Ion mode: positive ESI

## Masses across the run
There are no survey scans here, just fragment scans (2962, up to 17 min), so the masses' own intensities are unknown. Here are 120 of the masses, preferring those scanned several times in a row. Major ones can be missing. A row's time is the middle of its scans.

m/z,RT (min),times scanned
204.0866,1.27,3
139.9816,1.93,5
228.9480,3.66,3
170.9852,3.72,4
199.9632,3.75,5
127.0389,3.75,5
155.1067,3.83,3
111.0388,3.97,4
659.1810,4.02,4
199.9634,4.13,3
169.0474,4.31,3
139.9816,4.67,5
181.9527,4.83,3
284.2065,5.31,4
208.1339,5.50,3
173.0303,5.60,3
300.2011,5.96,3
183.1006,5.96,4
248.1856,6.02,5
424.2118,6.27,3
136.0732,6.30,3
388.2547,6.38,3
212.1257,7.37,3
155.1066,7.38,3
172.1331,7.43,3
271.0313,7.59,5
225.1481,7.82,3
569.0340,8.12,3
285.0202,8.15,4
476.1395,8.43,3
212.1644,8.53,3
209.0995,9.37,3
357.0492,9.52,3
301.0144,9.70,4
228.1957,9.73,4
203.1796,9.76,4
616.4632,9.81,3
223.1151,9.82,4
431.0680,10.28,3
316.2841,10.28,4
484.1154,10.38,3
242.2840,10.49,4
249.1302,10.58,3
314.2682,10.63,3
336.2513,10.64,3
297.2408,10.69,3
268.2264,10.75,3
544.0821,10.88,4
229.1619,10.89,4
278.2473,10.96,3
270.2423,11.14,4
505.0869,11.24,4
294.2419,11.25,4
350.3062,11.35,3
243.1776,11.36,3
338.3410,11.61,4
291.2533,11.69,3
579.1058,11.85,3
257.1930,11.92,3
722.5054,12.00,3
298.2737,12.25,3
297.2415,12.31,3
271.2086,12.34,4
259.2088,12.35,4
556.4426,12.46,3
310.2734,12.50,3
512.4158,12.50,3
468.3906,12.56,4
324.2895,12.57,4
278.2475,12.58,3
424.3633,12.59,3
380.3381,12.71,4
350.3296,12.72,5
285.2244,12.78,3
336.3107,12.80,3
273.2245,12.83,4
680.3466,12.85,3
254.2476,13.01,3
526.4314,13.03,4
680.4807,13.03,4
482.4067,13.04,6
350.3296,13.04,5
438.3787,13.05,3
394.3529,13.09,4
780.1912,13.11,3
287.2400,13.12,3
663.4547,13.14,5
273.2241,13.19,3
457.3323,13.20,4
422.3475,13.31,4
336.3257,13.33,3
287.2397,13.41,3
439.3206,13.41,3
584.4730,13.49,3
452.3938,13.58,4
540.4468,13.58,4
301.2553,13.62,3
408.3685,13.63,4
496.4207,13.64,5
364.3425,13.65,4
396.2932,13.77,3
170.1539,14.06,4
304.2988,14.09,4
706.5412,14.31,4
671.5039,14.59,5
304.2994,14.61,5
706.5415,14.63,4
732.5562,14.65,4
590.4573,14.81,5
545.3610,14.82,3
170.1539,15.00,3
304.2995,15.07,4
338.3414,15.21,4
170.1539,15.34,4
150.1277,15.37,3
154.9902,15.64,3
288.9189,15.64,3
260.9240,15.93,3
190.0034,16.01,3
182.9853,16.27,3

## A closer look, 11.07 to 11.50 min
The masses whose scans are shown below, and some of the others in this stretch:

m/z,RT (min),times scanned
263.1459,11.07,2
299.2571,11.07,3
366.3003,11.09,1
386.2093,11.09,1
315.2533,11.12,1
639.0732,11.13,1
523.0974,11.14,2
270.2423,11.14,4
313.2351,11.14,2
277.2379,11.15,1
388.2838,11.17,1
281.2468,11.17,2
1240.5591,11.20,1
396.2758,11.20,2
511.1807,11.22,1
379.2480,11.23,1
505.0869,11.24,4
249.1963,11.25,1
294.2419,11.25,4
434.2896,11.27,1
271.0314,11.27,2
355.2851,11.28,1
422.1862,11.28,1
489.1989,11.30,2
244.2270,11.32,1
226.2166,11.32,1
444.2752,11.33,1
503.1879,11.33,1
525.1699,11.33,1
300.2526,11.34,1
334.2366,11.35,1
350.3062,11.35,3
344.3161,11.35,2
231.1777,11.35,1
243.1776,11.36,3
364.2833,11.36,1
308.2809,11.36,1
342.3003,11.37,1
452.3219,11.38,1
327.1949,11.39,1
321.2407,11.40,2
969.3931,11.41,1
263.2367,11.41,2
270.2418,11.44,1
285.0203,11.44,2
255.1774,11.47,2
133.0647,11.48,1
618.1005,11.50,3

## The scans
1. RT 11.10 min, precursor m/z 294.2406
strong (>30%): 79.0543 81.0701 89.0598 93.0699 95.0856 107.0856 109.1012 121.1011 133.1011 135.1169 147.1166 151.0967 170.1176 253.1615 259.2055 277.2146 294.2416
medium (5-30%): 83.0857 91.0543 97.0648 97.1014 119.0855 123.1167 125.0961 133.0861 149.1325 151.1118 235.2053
Fragment formulas: 277.2146 C18H29O2+, 109.1012 C8H13+, 107.0856 C8H11+, 81.0701 C6H9+. Ion formula C18H32NO2+; adduct and structure open.

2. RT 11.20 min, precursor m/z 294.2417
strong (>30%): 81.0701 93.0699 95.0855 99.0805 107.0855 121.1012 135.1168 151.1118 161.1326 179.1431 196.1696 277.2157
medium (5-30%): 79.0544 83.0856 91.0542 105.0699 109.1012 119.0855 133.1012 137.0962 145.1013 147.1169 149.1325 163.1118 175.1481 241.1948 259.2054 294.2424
Ion formula C18H32NO2+; adduct and structure open.

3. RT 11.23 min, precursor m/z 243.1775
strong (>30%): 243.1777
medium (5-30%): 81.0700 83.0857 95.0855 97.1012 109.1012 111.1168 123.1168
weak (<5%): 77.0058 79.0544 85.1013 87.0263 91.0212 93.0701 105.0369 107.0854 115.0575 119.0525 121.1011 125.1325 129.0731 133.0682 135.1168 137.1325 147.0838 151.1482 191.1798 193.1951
Peaks explained: 109.1012 C8H13+, 95.0855 C7H11+. Likely formula C14H26OS ([M+H]+, ion C14H27OS+).

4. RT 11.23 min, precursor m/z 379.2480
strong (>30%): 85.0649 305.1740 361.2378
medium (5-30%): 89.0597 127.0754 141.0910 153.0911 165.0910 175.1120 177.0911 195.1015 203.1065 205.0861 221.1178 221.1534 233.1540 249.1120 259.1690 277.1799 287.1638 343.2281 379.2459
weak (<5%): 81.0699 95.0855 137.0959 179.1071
Ion formula C22H35O5+; adduct and structure open.

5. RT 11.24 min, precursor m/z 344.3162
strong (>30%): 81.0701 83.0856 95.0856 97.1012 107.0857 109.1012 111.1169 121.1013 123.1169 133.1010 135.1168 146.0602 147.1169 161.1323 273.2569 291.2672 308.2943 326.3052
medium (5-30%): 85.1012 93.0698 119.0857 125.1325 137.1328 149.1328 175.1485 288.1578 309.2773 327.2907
Assigned product ions: 97.1012 C7H13+, 95.0856 C7H11+, 83.0856 C6H11+. Ion formula C20H42NO3+; adduct and structure open.

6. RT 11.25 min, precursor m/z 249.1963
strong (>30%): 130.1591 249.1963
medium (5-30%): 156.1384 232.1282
Assigned product ions: 156.1384 C9H18NO+, 130.1591 C8H20N+. Likely formula C15H24N2O ([M+H]+, ion C15H25N2O+).
Candidates for C15H24N2O [M+H]+, with the chance of each:
  1,1-dibutyl-3-phenylurea, CCCCN(CCCC)C(=O)Nc1ccccc1: 0.46
  CC(C)CN(CC(C)C)C(=O)Nc1ccccc1: 0.11
  none of these: 0.43

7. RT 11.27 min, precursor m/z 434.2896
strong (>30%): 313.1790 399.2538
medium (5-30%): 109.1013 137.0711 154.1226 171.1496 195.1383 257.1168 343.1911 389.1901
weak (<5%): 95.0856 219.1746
Assigned ions: 399.2538 C25H35O4+, 195.1383 C12H19O2+. Likely formula C25H36O5 ([M+NH4]+, ion C25H40NO5+).

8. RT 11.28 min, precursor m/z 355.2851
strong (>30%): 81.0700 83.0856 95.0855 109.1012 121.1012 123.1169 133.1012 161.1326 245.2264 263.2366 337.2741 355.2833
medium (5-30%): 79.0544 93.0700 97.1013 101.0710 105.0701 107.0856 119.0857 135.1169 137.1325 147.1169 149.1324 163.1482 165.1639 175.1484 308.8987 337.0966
Fragments: 337.2741 C21H37O3+, 263.2366 C18H31O+, 245.2264 C18H29+, 109.1012 C8H13+, 95.0855 C7H11+, 81.0700 C6H9+. Likely formula C21H38O4 ([M+H]+, ion C21H39O4+).

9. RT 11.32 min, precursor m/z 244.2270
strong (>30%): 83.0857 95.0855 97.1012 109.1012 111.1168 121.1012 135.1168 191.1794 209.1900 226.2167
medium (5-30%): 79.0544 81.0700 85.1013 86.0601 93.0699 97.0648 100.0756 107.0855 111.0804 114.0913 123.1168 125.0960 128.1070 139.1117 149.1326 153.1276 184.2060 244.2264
Fragments: 226.2167 C14H28NO+, 191.1794 C14H23+. Ion formula C14H30NO2+; adduct and structure open.

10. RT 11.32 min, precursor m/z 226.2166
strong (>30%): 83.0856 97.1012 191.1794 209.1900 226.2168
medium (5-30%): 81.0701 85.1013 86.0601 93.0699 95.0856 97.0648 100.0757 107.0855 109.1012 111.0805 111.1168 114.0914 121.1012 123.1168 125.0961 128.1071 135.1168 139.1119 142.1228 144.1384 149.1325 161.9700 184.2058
Assigned product ions: 209.1900 C14H25O+, 191.1794 C14H23+, 97.1012 C7H13+, 83.0856 C6H11+. Tentative composition C14H28NO+.

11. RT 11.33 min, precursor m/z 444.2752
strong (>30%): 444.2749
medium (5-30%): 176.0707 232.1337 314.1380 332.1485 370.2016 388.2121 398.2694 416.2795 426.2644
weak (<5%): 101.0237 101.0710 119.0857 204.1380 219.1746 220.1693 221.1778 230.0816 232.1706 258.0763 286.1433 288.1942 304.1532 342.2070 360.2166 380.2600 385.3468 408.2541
Fragment formulas: 426.2644 C26H36NO4+, 416.2795 C25H38NO4+, 398.2694 C25H36NO3+, 388.2121 C22H30NO5+, 370.2016 C22H28NO4+, 314.1380 C18H20NO4+. Ion formula C26H38NO5+; adduct and structure open.

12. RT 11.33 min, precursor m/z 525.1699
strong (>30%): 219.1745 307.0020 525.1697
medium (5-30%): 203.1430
Tentative formulas, best first: C35H25O5+ 0.11.

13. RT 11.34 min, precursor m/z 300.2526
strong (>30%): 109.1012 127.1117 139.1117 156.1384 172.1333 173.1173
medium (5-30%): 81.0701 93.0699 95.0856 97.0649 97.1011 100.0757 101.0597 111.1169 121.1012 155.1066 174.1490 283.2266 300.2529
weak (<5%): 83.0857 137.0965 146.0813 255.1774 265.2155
Peaks explained: 156.1384 C9H18NO+, 127.1117 C8H15O+, 109.1012 C8H13+. Ion formula C17H34NO3+; adduct and structure open.

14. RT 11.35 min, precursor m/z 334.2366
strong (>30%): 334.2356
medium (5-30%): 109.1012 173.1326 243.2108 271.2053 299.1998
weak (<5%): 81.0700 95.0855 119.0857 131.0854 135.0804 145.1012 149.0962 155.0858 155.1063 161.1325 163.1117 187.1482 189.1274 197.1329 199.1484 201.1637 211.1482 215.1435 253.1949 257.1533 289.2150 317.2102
Peaks explained: 299.1998 C20H27O2+, 271.2053 C19H27O+, 173.1326 C13H17+. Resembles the [M+NH4]+ spectrum of parthenolide (C=C1C(=O)OC2C1CCC(C)=CCCC1(C)OC21, m/z 266.1751); the precursor differs by +C5H8. That gives C20H28O3 ([M+NH4]+). The formula is firmer than the structure.

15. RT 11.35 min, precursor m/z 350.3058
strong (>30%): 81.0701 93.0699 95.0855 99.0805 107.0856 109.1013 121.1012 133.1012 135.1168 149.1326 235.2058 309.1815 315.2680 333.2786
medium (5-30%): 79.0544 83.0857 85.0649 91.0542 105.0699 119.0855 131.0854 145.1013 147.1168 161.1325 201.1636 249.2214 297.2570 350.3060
Ion formula C22H40NO2+; adduct and structure open.

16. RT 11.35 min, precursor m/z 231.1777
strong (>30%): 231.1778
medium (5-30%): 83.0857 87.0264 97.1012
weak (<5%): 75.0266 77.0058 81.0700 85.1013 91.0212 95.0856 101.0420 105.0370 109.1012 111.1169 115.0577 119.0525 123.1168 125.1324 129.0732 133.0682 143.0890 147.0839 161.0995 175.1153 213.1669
Assigned product ions: 97.1012 C7H13+, 87.0264 C4H7S+, 83.0857 C6H11+. Likely formula C13H26OS ([M+H]+, ion C13H27OS+).

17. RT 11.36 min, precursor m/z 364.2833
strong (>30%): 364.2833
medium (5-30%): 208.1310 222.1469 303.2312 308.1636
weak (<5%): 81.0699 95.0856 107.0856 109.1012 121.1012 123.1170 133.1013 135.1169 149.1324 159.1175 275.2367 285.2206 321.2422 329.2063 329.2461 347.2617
Ion formula C20H39NNaO3+; adduct and structure open. This ion alone may not settle the call.

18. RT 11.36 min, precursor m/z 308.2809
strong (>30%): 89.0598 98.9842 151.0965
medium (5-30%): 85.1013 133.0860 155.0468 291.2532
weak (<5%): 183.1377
Assigned ions: 291.2532 C16H35O4+, 151.0965 C6H15O4+, 85.1013 C6H13+. Likely formula C16H34O4 ([M+NH4]+, ion C16H38NO4+).
Candidates for C16H34O4 [M+NH4]+, with the chance of each:
  2-[2-(2-decoxyethoxy)ethoxy]ethanol, CCCCCCCCCCOCCOCCOCCO: 0.18
  2-[2-[2-(8-methylnonoxy)ethoxy]ethoxy]ethanol, CC(C)CCCCCCCOCCOCCOCCO: 0.08
  2-[2-[2-(2-methylnonoxy)ethoxy]ethoxy]ethanol, CCCCCCCC(C)COCCOCCOCCO: 0.04
  2-[2-[2-(3-methylnonoxy)ethoxy]ethoxy]ethanol, CCCCCCC(C)CCOCCOCCOCCO: 0.03
  none of these: 0.67

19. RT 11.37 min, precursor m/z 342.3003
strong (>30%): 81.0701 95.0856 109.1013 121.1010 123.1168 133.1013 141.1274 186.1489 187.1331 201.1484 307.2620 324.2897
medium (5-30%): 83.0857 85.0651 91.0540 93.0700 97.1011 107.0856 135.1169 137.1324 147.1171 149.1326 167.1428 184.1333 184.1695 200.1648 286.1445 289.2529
Fragments: 307.2620 C20H35O2+, 186.1489 C10H20NO2+, 81.0701 C6H9+. Ion formula C20H40NO3+; adduct and structure open.

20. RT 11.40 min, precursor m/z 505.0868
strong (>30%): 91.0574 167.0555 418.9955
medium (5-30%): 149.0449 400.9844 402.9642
No confident match or formula.

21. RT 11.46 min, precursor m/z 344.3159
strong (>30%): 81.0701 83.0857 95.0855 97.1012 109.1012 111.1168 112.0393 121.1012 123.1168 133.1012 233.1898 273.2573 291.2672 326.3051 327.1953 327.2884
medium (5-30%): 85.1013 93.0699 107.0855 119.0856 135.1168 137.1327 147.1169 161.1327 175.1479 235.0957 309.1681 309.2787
Fragment formulas: 97.1012 C7H13+, 95.0855 C7H11+, 83.0857 C6H11+. Ion formula C20H42NO3+; adduct and structure open.

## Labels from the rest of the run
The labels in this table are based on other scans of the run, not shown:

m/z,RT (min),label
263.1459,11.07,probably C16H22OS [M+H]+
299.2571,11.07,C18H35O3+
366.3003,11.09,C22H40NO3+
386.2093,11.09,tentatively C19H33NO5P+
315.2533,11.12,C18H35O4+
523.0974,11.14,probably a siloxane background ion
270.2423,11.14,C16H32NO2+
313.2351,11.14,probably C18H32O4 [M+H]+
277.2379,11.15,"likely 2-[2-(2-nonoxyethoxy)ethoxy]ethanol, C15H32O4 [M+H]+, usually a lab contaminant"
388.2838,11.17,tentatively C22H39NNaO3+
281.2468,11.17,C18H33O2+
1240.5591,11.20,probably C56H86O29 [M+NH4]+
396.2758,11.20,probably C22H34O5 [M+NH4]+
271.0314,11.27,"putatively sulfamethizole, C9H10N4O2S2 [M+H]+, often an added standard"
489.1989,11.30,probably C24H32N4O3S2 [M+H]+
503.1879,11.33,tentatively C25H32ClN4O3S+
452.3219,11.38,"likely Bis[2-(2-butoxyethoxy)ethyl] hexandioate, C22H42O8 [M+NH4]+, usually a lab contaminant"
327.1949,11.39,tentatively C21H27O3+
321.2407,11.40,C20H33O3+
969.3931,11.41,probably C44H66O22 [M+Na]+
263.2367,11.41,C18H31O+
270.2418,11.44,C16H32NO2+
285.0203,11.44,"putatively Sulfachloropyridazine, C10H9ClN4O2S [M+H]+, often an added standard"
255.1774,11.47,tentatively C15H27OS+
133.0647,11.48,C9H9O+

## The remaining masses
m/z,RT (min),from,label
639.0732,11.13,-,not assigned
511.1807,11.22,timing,probably [M+Na]+ of the molecule that gives 489.1989 (C24H32N4O3S2)
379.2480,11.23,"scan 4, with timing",probably [M+H]+ of the molecule that gives 396.2758 (C22H34O5)
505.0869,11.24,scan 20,not assigned
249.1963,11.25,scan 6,probably C15H24N2O [M+H]+
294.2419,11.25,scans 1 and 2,C18H32NO2+
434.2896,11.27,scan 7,probably C25H36O5 [M+NH4]+
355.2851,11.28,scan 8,probably C21H38O4 [M+H]+
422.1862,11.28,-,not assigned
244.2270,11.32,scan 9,C14H30NO2+
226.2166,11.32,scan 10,tentatively C14H28NO+
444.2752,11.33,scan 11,C26H38NO5+
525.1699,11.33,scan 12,not assigned
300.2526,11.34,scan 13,C17H34NO3+
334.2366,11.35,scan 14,probably C20H28O3 [M+NH4]+
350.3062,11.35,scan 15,C22H40NO2+
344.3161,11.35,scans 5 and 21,C20H42NO3+
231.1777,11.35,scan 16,probably C13H26OS [M+H]+
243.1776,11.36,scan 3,probably C14H26OS [M+H]+
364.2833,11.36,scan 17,probably C20H39NNaO3+
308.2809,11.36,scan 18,probably C16H34O4 [M+NH4]+
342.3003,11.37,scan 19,C20H40NO3+
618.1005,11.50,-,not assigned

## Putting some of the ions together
- At 11.20 min, 2 masses probably come from one molecule, C22H34O5: 396.2758 [M+NH4]+ and 379.2480 [M+H]+.
- At 11.30 min, 2 masses probably come from one molecule, C24H32N4O3S2: 489.1989 [M+H]+ and 511.1807 [M+Na]+.